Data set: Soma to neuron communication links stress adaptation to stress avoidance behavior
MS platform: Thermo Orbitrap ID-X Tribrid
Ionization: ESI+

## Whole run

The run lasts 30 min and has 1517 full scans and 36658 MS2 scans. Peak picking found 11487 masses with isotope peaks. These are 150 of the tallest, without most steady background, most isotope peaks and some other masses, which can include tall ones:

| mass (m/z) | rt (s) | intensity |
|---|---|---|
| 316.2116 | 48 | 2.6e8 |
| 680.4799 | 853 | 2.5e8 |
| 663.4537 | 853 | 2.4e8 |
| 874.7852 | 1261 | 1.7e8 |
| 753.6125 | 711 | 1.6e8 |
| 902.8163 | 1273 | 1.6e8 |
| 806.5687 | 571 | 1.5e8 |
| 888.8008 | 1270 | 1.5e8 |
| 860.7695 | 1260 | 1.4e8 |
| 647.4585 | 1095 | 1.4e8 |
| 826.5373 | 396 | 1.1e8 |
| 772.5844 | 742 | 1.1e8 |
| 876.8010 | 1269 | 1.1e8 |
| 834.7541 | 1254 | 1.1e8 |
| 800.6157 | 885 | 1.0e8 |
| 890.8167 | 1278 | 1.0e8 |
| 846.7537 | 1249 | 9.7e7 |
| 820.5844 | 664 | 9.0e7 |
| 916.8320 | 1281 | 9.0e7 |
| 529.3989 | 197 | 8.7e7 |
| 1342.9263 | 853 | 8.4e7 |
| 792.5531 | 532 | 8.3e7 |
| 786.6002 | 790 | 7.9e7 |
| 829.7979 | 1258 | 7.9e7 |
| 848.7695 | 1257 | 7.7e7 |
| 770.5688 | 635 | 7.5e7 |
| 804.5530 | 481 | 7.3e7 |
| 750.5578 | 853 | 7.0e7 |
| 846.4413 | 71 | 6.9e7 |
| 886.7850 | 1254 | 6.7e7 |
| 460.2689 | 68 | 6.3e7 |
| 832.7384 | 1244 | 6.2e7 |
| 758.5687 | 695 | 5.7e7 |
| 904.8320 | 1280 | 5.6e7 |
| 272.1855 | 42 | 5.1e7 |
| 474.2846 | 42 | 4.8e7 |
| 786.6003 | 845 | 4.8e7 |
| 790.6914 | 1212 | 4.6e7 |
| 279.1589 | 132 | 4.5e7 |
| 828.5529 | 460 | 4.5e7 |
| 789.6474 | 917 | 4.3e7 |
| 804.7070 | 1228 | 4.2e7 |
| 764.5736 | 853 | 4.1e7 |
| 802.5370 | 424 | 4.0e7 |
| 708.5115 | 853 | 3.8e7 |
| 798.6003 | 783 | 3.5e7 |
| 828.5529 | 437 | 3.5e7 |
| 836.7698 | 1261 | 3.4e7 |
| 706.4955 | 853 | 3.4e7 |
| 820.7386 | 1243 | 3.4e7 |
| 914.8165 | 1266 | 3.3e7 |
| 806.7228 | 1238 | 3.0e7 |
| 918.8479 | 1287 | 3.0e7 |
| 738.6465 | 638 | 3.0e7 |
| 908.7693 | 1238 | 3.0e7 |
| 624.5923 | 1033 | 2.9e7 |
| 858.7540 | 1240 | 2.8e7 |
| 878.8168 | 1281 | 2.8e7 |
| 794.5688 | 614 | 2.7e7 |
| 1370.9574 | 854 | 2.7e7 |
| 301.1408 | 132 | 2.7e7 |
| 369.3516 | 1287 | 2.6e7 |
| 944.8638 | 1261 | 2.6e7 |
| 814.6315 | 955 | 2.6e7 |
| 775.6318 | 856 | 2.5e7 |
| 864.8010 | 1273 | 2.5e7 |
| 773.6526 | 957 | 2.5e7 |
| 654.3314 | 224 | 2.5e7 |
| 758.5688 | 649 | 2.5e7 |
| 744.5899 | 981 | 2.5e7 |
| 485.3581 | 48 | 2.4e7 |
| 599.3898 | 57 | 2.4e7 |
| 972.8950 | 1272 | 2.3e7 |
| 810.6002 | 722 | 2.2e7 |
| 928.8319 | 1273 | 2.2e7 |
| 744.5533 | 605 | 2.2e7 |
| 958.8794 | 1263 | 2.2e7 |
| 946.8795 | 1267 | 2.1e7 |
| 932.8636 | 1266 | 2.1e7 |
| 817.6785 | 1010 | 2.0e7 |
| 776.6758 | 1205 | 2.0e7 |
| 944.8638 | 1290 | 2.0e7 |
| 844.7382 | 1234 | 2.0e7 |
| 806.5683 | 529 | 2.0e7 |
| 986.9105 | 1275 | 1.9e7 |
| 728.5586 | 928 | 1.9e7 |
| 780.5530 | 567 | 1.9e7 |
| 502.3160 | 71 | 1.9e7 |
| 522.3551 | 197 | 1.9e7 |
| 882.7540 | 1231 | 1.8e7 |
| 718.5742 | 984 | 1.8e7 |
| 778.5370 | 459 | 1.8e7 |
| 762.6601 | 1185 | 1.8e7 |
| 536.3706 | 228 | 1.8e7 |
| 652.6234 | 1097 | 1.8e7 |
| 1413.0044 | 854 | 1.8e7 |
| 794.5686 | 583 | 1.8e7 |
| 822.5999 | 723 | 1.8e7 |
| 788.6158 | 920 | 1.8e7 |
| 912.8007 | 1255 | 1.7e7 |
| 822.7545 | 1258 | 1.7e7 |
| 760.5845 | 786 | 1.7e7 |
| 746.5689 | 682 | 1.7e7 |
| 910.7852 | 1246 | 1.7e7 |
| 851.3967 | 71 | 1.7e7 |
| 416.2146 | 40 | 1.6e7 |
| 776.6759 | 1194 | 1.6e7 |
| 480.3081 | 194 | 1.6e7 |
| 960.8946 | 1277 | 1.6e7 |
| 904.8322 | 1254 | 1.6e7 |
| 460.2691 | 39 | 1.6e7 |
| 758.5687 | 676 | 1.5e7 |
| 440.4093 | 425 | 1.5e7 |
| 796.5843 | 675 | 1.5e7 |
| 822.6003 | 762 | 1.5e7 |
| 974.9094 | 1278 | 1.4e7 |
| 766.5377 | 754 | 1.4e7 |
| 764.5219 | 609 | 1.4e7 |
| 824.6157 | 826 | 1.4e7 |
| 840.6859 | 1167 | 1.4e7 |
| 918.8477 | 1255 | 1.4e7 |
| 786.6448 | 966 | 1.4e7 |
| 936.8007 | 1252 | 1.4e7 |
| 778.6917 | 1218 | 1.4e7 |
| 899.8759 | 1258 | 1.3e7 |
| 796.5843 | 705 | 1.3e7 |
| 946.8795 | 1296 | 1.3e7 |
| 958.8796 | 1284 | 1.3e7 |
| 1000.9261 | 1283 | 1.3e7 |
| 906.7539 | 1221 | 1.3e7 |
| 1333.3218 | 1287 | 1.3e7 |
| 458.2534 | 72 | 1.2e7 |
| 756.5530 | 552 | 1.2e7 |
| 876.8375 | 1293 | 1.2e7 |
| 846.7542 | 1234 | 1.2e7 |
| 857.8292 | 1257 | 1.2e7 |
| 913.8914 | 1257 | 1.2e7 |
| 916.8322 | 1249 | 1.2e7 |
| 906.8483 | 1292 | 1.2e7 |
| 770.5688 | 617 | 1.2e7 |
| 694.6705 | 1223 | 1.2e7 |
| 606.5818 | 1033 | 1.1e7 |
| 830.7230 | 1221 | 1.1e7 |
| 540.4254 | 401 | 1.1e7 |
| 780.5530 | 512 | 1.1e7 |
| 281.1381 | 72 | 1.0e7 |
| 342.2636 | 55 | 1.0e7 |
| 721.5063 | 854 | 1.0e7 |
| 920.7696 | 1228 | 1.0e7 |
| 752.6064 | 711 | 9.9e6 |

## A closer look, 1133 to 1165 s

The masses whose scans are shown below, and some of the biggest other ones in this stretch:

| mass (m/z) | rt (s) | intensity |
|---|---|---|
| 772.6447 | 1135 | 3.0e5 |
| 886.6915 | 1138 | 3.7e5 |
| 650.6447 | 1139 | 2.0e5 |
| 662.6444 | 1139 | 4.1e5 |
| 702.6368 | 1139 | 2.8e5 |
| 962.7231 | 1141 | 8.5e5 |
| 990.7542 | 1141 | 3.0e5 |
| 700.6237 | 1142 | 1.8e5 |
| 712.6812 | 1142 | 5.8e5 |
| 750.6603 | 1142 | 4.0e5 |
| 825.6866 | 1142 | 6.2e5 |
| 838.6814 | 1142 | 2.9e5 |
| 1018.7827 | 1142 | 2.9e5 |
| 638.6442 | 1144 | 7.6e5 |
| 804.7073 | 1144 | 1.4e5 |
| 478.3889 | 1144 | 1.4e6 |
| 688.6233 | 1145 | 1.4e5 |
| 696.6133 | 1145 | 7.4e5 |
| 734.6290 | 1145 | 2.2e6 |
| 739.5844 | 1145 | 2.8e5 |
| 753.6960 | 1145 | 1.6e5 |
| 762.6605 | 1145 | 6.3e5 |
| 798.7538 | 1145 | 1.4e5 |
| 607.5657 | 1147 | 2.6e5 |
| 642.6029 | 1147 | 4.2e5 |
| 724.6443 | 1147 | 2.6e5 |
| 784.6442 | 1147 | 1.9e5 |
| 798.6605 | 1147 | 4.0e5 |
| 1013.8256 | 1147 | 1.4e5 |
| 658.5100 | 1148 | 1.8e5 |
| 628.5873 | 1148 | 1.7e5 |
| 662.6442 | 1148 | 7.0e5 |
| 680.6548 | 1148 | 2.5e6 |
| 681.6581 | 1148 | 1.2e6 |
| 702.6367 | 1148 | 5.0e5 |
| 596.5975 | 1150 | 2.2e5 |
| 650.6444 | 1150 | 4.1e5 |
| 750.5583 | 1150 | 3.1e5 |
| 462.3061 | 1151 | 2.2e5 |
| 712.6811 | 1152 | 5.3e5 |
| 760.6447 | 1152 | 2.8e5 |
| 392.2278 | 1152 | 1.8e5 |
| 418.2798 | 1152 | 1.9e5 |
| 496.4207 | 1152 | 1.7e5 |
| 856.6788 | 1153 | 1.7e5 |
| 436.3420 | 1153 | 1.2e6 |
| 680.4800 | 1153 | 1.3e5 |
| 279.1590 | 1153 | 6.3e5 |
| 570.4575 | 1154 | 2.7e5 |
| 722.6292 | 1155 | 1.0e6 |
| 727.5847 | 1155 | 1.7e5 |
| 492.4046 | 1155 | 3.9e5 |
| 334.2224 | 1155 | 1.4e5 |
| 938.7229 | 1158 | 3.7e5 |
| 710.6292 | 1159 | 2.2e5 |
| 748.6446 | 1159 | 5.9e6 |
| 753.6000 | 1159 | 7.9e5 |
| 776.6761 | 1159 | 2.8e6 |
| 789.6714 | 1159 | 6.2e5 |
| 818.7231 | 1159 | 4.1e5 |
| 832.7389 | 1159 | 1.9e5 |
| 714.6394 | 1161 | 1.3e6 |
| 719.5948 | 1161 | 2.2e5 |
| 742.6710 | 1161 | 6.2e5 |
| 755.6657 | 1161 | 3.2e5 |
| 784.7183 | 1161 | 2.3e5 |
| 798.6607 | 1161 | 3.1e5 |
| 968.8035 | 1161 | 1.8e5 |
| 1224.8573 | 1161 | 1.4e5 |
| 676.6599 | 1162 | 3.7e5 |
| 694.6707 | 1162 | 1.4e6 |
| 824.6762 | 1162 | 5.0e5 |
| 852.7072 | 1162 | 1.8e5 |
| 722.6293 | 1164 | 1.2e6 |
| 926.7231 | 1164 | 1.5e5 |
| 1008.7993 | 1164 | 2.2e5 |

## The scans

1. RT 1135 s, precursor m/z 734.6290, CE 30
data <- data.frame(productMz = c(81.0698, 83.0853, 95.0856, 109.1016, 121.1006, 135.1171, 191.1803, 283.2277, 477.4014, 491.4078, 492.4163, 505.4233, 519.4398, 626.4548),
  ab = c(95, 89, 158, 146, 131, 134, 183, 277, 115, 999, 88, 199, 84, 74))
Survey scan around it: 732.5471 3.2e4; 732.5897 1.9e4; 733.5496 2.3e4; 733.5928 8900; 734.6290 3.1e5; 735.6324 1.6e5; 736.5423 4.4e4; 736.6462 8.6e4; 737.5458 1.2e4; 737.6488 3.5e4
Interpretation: Lipid: TG 42:3 (C45H80O6, [M+NH4]+).
Peak formulas, by exact mass: 519.4398: C33H59O4+ | 505.4233: C32H57O4+ | 491.4078: C31H55O4+ | 135.1171: C10H15+ | 121.1006: C9H13+ | 109.1016: C8H13+ | 95.0856: C7H11+ | 83.0853: C6H11+ | 81.0698: C6H9+

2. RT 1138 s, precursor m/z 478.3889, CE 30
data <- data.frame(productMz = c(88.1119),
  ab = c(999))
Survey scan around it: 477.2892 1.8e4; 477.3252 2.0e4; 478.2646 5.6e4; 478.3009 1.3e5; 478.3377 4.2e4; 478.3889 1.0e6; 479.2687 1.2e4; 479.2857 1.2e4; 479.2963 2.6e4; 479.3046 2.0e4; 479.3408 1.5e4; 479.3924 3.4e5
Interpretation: Ion formula C29H52NO4+; adduct and structure open.
Peak formulas, by exact mass: 88.1119: C5H14N+

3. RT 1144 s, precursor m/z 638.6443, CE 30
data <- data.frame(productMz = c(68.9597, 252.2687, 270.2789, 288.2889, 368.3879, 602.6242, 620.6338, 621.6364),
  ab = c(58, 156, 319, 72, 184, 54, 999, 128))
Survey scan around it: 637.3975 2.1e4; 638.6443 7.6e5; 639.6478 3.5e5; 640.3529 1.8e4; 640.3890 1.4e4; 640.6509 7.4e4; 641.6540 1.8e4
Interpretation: Ion C41H84NO3+, likely [M+H]+ of C41H83NO3; structure open. Class: Sphingolipids.
Peak formulas, by exact mass: 620.6338: C41H82NO2+ (H2O lost) | 602.6242: C41H80NO+ (2 H2O lost) | 368.3879: C24H50NO+ | 288.2889: C17H38NO2+ | 270.2789: C17H36NO+ | 252.2687: C17H34N+

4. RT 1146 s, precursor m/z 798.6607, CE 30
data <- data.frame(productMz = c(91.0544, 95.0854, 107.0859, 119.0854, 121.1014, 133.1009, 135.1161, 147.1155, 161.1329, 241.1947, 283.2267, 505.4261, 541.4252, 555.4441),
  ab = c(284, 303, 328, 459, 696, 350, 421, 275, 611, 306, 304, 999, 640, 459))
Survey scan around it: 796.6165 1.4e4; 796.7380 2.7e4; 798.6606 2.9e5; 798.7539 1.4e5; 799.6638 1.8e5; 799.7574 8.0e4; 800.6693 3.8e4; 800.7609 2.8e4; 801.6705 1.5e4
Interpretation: Ion formula C50H88NO6+; adduct and structure open. Class: Glycerolipids.
Peak formulas, by exact mass: 541.4252: C35H57O4+ | 505.4261: C35H55NO+• | 283.2267: C17H31O3+ | 241.1947: C18H25+ | 161.1329: C12H17+ | 135.1161: C10H15+ | 133.1009: C10H13+ | 121.1014: C9H13+ | 119.0854: C9H11+ | 107.0859: C8H11+ | 95.0854: C7H11+ | 91.0544: C7H7+

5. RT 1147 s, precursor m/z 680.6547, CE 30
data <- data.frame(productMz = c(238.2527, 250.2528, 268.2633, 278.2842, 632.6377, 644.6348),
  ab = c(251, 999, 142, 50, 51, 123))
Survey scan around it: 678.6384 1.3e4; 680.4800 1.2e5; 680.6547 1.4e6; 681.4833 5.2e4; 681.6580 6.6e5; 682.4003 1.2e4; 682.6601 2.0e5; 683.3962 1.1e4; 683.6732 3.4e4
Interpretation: Ion C43H86NO4+, likely [M+H]+ of C43H85NO4; structure open. Class: Sphingolipids.
Peak formulas, by exact mass: 644.6348: C43H82NO2+ (2 H2O lost) | 278.2842: C19H36N+ | 268.2633: C17H34NO+ | 250.2528: C17H32N+ | 238.2527: C16H32N+

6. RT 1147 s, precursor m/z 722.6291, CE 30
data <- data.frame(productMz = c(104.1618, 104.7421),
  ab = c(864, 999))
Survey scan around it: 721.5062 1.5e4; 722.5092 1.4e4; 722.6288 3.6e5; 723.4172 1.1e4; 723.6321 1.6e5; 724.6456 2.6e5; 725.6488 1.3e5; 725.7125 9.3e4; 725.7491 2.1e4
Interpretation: Ion formula C44H84NO6+; adduct and structure open. This scan alone may not settle the call. Much of the strong signal is not assigned to this ion.

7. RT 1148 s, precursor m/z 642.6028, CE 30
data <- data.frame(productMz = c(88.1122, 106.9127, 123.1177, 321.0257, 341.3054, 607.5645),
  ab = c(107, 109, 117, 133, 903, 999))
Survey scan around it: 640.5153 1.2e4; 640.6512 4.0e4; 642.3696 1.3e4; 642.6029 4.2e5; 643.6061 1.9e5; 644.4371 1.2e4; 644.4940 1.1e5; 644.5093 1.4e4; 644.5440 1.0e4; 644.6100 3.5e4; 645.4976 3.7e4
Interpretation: Ion formula C39H80NO5+; adduct and structure open. Class: Glycerolipids.
Peak formulas, by exact mass: 607.5645: C39H75O4+ (H2O + NH3 lost) | 341.3054: C21H41O3+

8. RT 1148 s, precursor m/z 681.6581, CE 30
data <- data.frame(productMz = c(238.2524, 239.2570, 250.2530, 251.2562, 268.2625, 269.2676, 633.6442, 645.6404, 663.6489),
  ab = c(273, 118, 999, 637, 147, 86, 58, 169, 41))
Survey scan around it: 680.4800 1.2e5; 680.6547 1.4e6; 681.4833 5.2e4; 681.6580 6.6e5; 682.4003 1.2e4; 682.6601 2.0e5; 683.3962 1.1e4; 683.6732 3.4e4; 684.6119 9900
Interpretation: Likely the lipid Cer 43:1;O3 (C43H85NO4, [M+H]+). The selected precursor is its M+1 isotope peak.

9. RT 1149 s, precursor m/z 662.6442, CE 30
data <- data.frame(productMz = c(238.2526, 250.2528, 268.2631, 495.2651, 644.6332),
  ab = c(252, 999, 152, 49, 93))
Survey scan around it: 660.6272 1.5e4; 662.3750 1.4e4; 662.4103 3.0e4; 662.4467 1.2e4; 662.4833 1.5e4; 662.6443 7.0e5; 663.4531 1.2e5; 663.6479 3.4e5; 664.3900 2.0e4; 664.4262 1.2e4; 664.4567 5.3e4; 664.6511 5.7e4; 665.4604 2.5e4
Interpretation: Comes out with scan 5, and together they fit one molecule, C43H85NO4, as [M+H]+ there and [M+H-H2O]+ here. That would make the ion C43H84NO3+.
Peak formulas, by exact mass: 644.6332: C43H82NO2+ (H2O lost) | 268.2631: C17H34NO+ | 250.2528: C17H32N+ | 238.2526: C16H32N+

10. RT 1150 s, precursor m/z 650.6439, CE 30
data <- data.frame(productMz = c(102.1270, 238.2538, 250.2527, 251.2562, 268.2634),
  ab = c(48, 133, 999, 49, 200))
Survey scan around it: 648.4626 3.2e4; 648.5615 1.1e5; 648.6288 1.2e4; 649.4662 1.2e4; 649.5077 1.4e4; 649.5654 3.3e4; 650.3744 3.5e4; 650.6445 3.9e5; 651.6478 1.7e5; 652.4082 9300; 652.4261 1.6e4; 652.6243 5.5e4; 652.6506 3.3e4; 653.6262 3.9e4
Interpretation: Ion C42H84NO3+, likely [M+H]+ of C42H83NO3; structure open. Class: Sphingolipids.
Peak formulas, by exact mass: 268.2634: C17H34NO+ | 250.2527: C17H32N+ | 102.1270: C6H16N+

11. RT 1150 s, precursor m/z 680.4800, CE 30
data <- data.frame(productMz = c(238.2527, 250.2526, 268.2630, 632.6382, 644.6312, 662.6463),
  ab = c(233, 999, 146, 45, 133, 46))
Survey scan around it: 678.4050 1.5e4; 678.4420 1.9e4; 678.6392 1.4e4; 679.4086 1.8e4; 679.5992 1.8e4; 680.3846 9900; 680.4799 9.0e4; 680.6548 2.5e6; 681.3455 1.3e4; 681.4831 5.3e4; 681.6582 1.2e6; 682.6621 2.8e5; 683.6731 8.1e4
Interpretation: Ion formula C42H67NO4P+; adduct and structure open. Another ion of the same compound would help confirm this.
Peak formulas, by exact mass: 268.2630: C17H34NO+ | 250.2526: C17H32N+ | 238.2527: C16H32N+

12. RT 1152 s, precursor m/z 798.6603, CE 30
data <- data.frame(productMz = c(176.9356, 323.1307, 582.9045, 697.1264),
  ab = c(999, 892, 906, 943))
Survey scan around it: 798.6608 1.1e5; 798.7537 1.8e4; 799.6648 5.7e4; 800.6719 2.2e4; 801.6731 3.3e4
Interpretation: Best ion formula, uncertain: C50H88NO6+. This scan alone may not settle the call. Much of the strong signal is not assigned to this ion.

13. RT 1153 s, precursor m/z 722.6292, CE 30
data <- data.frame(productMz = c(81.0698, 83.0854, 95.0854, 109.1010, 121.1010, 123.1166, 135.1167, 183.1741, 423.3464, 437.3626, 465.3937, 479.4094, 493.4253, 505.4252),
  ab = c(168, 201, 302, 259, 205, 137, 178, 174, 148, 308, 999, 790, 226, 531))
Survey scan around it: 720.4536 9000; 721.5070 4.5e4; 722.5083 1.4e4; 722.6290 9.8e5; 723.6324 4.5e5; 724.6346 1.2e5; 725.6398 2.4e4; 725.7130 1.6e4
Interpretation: triacylglycerol; TG 41:2; C44H80O6; [M+NH4]+.
Peak formulas, by exact mass: 505.4252: C32H57O4+ | 493.4253: C31H57O4+ | 479.4094: C30H55O4+ | 465.3937: C29H53O4+ | 437.3626: C27H49O4+ | 423.3464: C26H47O4+ | 183.1741: C12H23O+ | 135.1167: C10H15+ | 123.1166: C9H15+ | 121.1010: C9H13+ | 109.1010: C8H13+ | 95.0854: C7H11+ | 83.0854: C6H11+ | 81.0698: C6H9+

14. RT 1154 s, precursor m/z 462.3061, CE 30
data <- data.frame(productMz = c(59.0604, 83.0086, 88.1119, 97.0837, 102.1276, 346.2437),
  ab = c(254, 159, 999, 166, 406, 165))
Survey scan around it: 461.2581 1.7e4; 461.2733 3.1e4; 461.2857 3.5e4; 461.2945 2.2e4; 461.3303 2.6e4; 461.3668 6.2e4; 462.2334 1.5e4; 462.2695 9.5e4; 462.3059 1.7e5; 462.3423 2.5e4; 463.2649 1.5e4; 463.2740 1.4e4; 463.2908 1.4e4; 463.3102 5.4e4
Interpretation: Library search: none. No confident formula. By mass alone: 102.1276 C6H16N+, 88.1119 C5H14N+, 59.0604 C2H7N2+.

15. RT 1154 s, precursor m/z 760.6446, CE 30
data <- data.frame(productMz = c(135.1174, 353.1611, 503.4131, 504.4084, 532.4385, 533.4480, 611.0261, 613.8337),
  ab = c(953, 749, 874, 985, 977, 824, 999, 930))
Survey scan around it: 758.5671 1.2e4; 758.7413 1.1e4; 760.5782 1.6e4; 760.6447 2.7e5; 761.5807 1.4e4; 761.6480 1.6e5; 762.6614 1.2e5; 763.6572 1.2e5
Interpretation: Best ion formula, uncertain: C47H86NO6+. This scan alone may not settle the call.

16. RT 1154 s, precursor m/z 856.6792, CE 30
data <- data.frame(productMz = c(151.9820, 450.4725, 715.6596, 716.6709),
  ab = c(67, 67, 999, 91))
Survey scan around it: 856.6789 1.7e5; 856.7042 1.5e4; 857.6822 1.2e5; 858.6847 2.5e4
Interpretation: Ion formula C49H95NO8P+; adduct and structure open. Class: Glycerophospholipids.
Peak formulas, by exact mass: 715.6596: C47H87O4+

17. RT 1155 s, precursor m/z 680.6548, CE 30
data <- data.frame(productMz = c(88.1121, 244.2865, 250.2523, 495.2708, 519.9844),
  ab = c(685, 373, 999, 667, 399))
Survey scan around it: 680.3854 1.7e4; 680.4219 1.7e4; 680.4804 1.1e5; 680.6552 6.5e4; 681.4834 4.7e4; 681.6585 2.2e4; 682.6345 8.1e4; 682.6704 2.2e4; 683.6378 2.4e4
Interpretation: Tentatively the lipid Cer 43:1;O3 (C43H85NO4, [M+H]+). The spectrum may be mixed.
Peak formulas, by exact mass: 250.2523: C17H32N+ | 88.1121: C5H14N+

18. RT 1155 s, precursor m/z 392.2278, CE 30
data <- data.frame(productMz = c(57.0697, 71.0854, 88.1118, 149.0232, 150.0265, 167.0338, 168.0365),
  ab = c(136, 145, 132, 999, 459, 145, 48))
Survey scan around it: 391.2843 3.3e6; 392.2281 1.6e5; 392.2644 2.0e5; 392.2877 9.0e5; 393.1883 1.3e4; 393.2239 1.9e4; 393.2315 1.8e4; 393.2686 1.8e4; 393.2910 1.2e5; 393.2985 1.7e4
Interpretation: Best ion formula, uncertain: C18H34NO8+. Another ion of the same compound would help confirm this. The spectrum may be mixed.
Peak formulas, by exact mass: 167.0338: C8H7O4+ | 149.0232: C8H5O3+ | 88.1118: C5H14N+ | 71.0854: C5H11+ | 57.0697: C4H9+

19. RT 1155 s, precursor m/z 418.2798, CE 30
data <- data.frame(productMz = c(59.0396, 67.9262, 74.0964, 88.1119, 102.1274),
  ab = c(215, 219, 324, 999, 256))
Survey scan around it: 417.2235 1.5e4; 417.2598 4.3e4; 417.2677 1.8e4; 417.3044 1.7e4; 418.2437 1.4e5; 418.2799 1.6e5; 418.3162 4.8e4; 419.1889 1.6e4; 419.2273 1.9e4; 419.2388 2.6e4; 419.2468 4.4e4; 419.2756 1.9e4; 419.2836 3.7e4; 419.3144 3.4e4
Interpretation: Best ion formula, uncertain: C21H40NO7+. The spectrum may be mixed.
Peak formulas, by exact mass: 102.1274: C6H16N+ | 88.1119: C5H14N+ | 74.0964: C4H12N+

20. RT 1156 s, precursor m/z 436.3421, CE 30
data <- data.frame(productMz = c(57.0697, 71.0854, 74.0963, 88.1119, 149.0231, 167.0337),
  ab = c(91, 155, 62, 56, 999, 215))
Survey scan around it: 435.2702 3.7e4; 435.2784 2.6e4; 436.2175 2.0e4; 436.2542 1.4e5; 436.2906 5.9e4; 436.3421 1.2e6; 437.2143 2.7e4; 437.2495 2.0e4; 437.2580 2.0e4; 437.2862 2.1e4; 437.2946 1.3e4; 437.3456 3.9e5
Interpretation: Ion C26H46NO4+, likely [M+NH4]+ of C26H42O4; structure open. Class: Benzene and substituted derivatives.
Peak formulas, by exact mass: 167.0337: C8H7O4+ | 149.0231: C8H5O3+ | 71.0854: C5H11+ | 57.0697: C4H9+
Chance of each structure for C26H42O4 [M+NH4]+: Dinonyl phthalate, CCCCCCCCCOC(=O)c1ccccc1C(=O)OCCCCCCCCC (0.11) | Octyl decyl phthalate, CCCCCCCCCCOC(=O)c1ccccc1C(=O)OCCCCCCCC (0.05) | 1-O-heptyl 2-O-undecyl benzene-1,2-dicarboxylate, CCCCCCCCCCCOC(=O)c1ccccc1C(=O)OCCCCCCC (0.04) | bis(2-ethylheptyl) benzene-1,2-dicarboxylate, CCCCCC(CC)COC(=O)c1ccccc1C(=O)OCC(CC)CCCCC (0.03) | something else (0.77)

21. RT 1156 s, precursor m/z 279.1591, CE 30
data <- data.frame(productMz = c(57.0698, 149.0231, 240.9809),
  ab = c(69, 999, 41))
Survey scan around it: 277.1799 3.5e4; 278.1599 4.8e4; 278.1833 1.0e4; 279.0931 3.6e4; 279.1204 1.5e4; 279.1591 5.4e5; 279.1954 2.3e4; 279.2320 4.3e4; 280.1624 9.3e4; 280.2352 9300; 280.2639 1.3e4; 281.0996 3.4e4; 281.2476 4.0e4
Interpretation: [M+H]+ of C16H22O4; a weak lead is Dibutyl phthalate, CCCCOC(=O)c1ccccc1C(=O)OCCCC or something close to it. Class: Benzene and substituted derivatives.
Peak formulas, by exact mass: 149.0231: C8H5O3+ | 57.0698: C4H9+
Chance of each structure for C16H22O4 [M+H]+: Dibutyl phthalate, CCCCOC(=O)c1ccccc1C(=O)OCCCC (0.32) | Diisobutyl phthalate, CC(C)COC(=O)c1ccccc1C(=O)OCC(C)C (0.09) | Octyl hydrogen phthalate, CCCCCCCCOC(=O)c1ccccc1C(=O)O (0.07) | something else (0.52)

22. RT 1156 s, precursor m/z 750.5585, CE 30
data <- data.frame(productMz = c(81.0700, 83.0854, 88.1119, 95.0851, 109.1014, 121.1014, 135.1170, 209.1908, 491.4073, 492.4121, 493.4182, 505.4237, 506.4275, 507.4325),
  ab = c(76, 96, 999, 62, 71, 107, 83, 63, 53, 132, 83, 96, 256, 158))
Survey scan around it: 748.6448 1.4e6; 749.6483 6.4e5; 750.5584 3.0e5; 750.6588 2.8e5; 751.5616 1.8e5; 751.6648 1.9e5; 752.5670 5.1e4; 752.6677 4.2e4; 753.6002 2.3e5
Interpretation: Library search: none. No confident formula. By mass alone: 135.1170 C10H15+, 121.1014 C9H13+, 109.1014 C8H13+, 95.0851 C7H11+, 88.1119 C5H14N+, 83.0854 C6H11+, 81.0700 C6H9+.

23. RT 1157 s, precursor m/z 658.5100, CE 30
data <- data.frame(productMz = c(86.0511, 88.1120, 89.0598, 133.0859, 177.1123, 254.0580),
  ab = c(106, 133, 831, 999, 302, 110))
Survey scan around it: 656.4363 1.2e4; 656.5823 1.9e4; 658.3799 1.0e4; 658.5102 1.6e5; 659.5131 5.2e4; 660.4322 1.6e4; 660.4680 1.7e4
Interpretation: Ion C33H72NO11+, likely [M+NH4]+ of C33H68O11; structure open.
Peak formulas, by exact mass: 177.1123: C8H17O4+ | 133.0859: C6H13O3+ | 89.0598: C4H9O2+
Chance of each structure for C33H68O11 [M+NH4]+: C13-Alcohol-10-ethoxylate, CCCCCCCCCCCCCOCCOCCOCCOCCOCCOCCOCCOCCOCCOCCO (0.23) | CCCCCCCCCCCC(C)OCCOCCOCCOCCOCCOCCOCCOCCOCCOCCO (0.20) | CC(C)CCCCCCCCCCOCCOCCOCCOCCOCCOCCOCCOCCOCCOCCO (0.05) | something else (0.52)

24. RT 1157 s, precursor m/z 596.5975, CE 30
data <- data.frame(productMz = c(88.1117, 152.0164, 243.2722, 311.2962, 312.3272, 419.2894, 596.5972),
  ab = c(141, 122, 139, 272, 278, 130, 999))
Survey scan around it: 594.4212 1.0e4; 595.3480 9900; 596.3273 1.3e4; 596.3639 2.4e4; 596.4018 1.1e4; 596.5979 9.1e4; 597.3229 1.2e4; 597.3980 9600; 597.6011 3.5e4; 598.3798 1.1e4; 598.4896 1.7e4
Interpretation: Best ion formula, uncertain: C38H78NO3+. This scan alone may not settle the call.

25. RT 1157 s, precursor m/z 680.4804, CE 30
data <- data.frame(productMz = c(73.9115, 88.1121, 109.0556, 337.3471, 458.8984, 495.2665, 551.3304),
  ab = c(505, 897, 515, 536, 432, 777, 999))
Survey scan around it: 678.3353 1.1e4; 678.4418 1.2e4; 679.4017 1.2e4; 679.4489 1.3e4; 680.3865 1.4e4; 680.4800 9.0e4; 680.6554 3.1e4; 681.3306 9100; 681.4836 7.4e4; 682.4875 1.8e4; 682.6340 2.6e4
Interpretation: Ion formula C42H67NO4P+; adduct and structure open. Another ion of the same compound would help confirm this.

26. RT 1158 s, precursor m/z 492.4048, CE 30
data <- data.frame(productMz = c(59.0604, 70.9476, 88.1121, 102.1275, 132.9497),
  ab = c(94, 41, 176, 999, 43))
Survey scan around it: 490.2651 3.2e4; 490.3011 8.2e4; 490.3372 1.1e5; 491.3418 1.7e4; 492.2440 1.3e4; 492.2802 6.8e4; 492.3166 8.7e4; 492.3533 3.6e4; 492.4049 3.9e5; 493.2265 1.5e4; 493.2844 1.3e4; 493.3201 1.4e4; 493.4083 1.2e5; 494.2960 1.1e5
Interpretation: Best ion formula, uncertain: C30H54NO4+.
Peak formulas, by exact mass: 102.1275: C6H16N+ | 88.1121: C5H14N+

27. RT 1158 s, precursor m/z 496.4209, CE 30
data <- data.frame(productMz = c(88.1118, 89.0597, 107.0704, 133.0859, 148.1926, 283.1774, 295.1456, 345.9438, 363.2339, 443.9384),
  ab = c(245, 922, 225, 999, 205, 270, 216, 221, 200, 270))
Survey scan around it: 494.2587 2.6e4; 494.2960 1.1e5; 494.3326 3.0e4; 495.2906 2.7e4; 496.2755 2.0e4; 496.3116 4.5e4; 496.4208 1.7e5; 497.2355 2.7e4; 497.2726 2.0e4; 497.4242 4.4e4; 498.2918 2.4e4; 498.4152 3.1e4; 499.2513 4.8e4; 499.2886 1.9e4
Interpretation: Best ion formula, uncertain: C26H58NO7+.
Peak formulas, by exact mass: 107.0704: C4H11O3+

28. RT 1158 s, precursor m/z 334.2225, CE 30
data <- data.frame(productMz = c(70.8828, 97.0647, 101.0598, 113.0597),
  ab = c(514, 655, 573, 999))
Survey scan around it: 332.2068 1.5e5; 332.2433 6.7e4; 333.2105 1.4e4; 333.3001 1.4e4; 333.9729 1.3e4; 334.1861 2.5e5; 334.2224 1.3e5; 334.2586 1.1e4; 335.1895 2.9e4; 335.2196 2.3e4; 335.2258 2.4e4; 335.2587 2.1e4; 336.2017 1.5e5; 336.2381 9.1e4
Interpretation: Ion formula C16H32NO6+; adduct and structure open. This scan alone may not settle the call. The spectrum may be mixed.
Peak formulas, by exact mass: 113.0597: C6H9O2+ | 101.0598: C5H9O2+ | 97.0647: C6H9O+

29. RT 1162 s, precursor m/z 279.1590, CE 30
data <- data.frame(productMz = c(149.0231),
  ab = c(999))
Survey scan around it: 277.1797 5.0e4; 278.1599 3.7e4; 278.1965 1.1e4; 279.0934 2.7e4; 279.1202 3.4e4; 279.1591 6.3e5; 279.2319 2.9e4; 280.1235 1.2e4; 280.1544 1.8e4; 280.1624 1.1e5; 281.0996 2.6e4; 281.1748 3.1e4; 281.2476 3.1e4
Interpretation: Ion formula C16H23O4+; adduct and structure open. Class: Benzene and substituted derivatives.
Peak formulas, by exact mass: 149.0231: C8H5O3+
Chance of each structure for C16H22O4 [M+H]+: Diisobutyl phthalate, CC(C)COC(=O)c1ccccc1C(=O)OCC(C)C (0.26) | Dibutyl phthalate, CCCCOC(=O)c1ccccc1C(=O)OCCCC (0.05) | Octyl hydrogen phthalate, CCCCCCCCOC(=O)c1ccccc1C(=O)O (0.05) | something else (0.64)

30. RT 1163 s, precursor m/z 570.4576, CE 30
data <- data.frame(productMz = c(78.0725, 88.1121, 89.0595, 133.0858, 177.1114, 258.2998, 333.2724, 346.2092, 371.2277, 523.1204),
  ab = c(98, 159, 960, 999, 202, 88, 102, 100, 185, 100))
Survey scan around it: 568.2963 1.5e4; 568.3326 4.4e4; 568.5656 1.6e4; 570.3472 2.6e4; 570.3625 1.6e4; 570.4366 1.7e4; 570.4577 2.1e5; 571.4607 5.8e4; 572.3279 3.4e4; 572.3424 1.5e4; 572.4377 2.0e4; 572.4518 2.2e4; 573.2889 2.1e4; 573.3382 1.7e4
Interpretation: Ion C29H64NO9+, likely [M+NH4]+ of C29H60O9; structure open. Class: Organooxygen compounds.
Peak formulas, by exact mass: 371.2277: C16H35O9+ | 177.1114: C8H17O4+ | 133.0858: C6H13O3+ | 89.0595: C4H9O2+
Chance of each structure for C29H60O9 [M+NH4]+: CCCCCCCCCCCC(C)OCCOCCOCCOCCOCCOCCOCCOCCO (0.26) | CCCCCCCCCCCCCOCCOCCOCCOCCOCCOCCOCCOCCO (0.14) | CCCCCCCCCCC(CC)OCCOCCOCCOCCOCCOCCOCCOCCO (in silico) (0.04) | CCCCCCC(CCCCCC)OCCOCCOCCOCCOCCOCCOCCOCCO (in silico) (0.03) | something else (0.53)

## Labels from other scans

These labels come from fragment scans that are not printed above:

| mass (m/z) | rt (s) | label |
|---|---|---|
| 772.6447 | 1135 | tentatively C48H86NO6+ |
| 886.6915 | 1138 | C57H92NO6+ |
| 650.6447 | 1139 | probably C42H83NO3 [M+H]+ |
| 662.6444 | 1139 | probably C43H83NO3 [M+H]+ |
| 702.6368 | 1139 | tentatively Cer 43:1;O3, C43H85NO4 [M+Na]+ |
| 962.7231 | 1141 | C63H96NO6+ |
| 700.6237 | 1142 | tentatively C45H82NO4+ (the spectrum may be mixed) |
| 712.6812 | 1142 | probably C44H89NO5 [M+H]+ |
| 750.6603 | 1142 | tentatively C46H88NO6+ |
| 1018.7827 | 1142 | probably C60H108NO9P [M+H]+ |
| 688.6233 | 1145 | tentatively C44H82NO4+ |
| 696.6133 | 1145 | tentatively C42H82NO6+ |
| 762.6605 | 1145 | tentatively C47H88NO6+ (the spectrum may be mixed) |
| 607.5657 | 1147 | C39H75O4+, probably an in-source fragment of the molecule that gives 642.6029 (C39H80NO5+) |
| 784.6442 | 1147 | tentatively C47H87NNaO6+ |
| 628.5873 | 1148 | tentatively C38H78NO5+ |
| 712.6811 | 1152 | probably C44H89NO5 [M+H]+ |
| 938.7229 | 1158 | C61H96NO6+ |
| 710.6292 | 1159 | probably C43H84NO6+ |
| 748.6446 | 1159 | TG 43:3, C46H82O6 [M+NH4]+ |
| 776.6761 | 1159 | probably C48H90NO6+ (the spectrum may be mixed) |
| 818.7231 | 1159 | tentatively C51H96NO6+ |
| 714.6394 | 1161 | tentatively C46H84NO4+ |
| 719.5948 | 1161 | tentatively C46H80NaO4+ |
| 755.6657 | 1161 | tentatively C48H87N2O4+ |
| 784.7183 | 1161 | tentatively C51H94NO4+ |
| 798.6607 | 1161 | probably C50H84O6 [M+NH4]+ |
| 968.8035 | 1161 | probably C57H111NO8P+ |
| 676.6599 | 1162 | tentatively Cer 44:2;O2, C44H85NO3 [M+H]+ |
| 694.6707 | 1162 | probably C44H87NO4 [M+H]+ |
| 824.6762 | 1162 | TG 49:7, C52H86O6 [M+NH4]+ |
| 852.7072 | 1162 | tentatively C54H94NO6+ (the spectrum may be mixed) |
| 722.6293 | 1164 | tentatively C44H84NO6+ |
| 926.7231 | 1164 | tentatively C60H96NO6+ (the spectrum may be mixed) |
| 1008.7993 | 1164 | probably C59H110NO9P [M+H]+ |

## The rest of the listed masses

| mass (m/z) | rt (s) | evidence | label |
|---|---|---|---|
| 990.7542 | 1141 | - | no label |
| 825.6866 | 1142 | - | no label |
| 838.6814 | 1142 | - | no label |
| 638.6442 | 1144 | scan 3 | probably C41H83NO3 [M+H]+ |
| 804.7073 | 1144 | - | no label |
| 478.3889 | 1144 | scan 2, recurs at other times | C29H52NO4+ (perhaps background, or a peak's tail) |
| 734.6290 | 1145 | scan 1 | TG 42:3, C45H80O6 [M+NH4]+ |
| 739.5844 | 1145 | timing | probably [M+Na]+ of the molecule that gives 734.6290 (TG 42:3) |
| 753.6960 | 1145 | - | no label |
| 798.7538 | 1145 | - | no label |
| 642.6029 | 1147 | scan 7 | C39H80NO5+ |
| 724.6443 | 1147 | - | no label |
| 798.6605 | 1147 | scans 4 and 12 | C50H88NO6+ |
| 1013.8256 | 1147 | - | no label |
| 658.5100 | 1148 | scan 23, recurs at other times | probably C33H68O11 [M+NH4]+ (perhaps background, or a peak's tail) |
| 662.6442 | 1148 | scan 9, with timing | probably [M+H-H2O]+ of the molecule that gives 680.6548 (tentatively Cer 43:1;O3) |
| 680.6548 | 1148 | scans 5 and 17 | tentatively Cer 43:1;O3, C43H85NO4 [M+H]+ (the spectrum may be mixed) |
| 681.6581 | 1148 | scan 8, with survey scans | probably an isotope peak of 680.6548 |
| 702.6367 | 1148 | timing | probably [M+Na]+ of the molecule that gives 680.6548 (tentatively Cer 43:1;O3) |
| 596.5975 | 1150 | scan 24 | tentatively C38H78NO3+ |
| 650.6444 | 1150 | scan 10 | probably C42H83NO3 [M+H]+ |
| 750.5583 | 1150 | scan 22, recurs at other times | no label (perhaps background, or a peak's tail) |
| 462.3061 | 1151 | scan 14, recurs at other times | no label (perhaps background, or a peak's tail) |
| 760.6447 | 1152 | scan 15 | tentatively C47H86NO6+ |
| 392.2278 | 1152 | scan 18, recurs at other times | tentatively C18H34NO8+ (the spectrum may be mixed) (perhaps background, or a peak's tail) |
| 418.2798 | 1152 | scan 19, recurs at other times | tentatively C21H40NO7+ (the spectrum may be mixed) (perhaps background, or a peak's tail) |
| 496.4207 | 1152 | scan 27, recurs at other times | tentatively C26H58NO7+ (perhaps background, or a peak's tail) |
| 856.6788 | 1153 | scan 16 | C49H95NO8P+ |
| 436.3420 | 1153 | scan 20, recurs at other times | probably C26H42O4 [M+NH4]+ (perhaps background, or a peak's tail) |
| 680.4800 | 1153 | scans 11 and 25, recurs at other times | probably C42H67NO4P+ (perhaps background, or a peak's tail) |
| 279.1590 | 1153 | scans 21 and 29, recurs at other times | tentatively Dibutyl phthalate or an isomer, C16H22O4 [M+H]+, usually a lab contaminant (perhaps background, or a peak's tail) |
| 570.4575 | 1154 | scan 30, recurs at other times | probably C29H60O9 [M+NH4]+ (perhaps background, or a peak's tail) |
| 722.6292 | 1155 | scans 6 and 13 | TG 41:2, C44H80O6 [M+NH4]+ |
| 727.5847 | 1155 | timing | probably [M+Na]+ of the molecule that gives 722.6292 (TG 41:2) |
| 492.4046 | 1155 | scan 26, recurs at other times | tentatively C30H54NO4+ (perhaps background, or a peak's tail) |
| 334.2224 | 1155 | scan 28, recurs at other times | probably C16H32NO6+ (the spectrum may be mixed) (perhaps background, or a peak's tail) |
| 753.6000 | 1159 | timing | probably [M+Na]+ of the molecule that gives 748.6446 (TG 43:3) |
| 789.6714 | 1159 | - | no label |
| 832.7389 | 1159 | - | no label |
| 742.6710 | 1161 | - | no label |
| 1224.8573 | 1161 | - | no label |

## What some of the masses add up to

- At 1145 s, 2 masses probably come from one molecule, TG 42:3 (C45H80O6): 734.6290 [M+NH4]+ and 739.5844 [M+Na]+.
- At 1148 s, 3 masses probably come from one molecule, tentatively Cer 43:1;O3 (C43H85NO4): 680.6548 [M+H]+, 702.6367 [M+Na]+ and 662.6442 [M+H-H2O]+.
- At 1155 s, 2 masses probably come from one molecule, TG 41:2 (C44H80O6): 722.6292 [M+NH4]+ and 727.5847 [M+Na]+.
- At 1159 s, 2 masses probably come from one molecule, TG 43:3 (C46H82O6): 748.6446 [M+NH4]+ and 753.6000 [M+Na]+.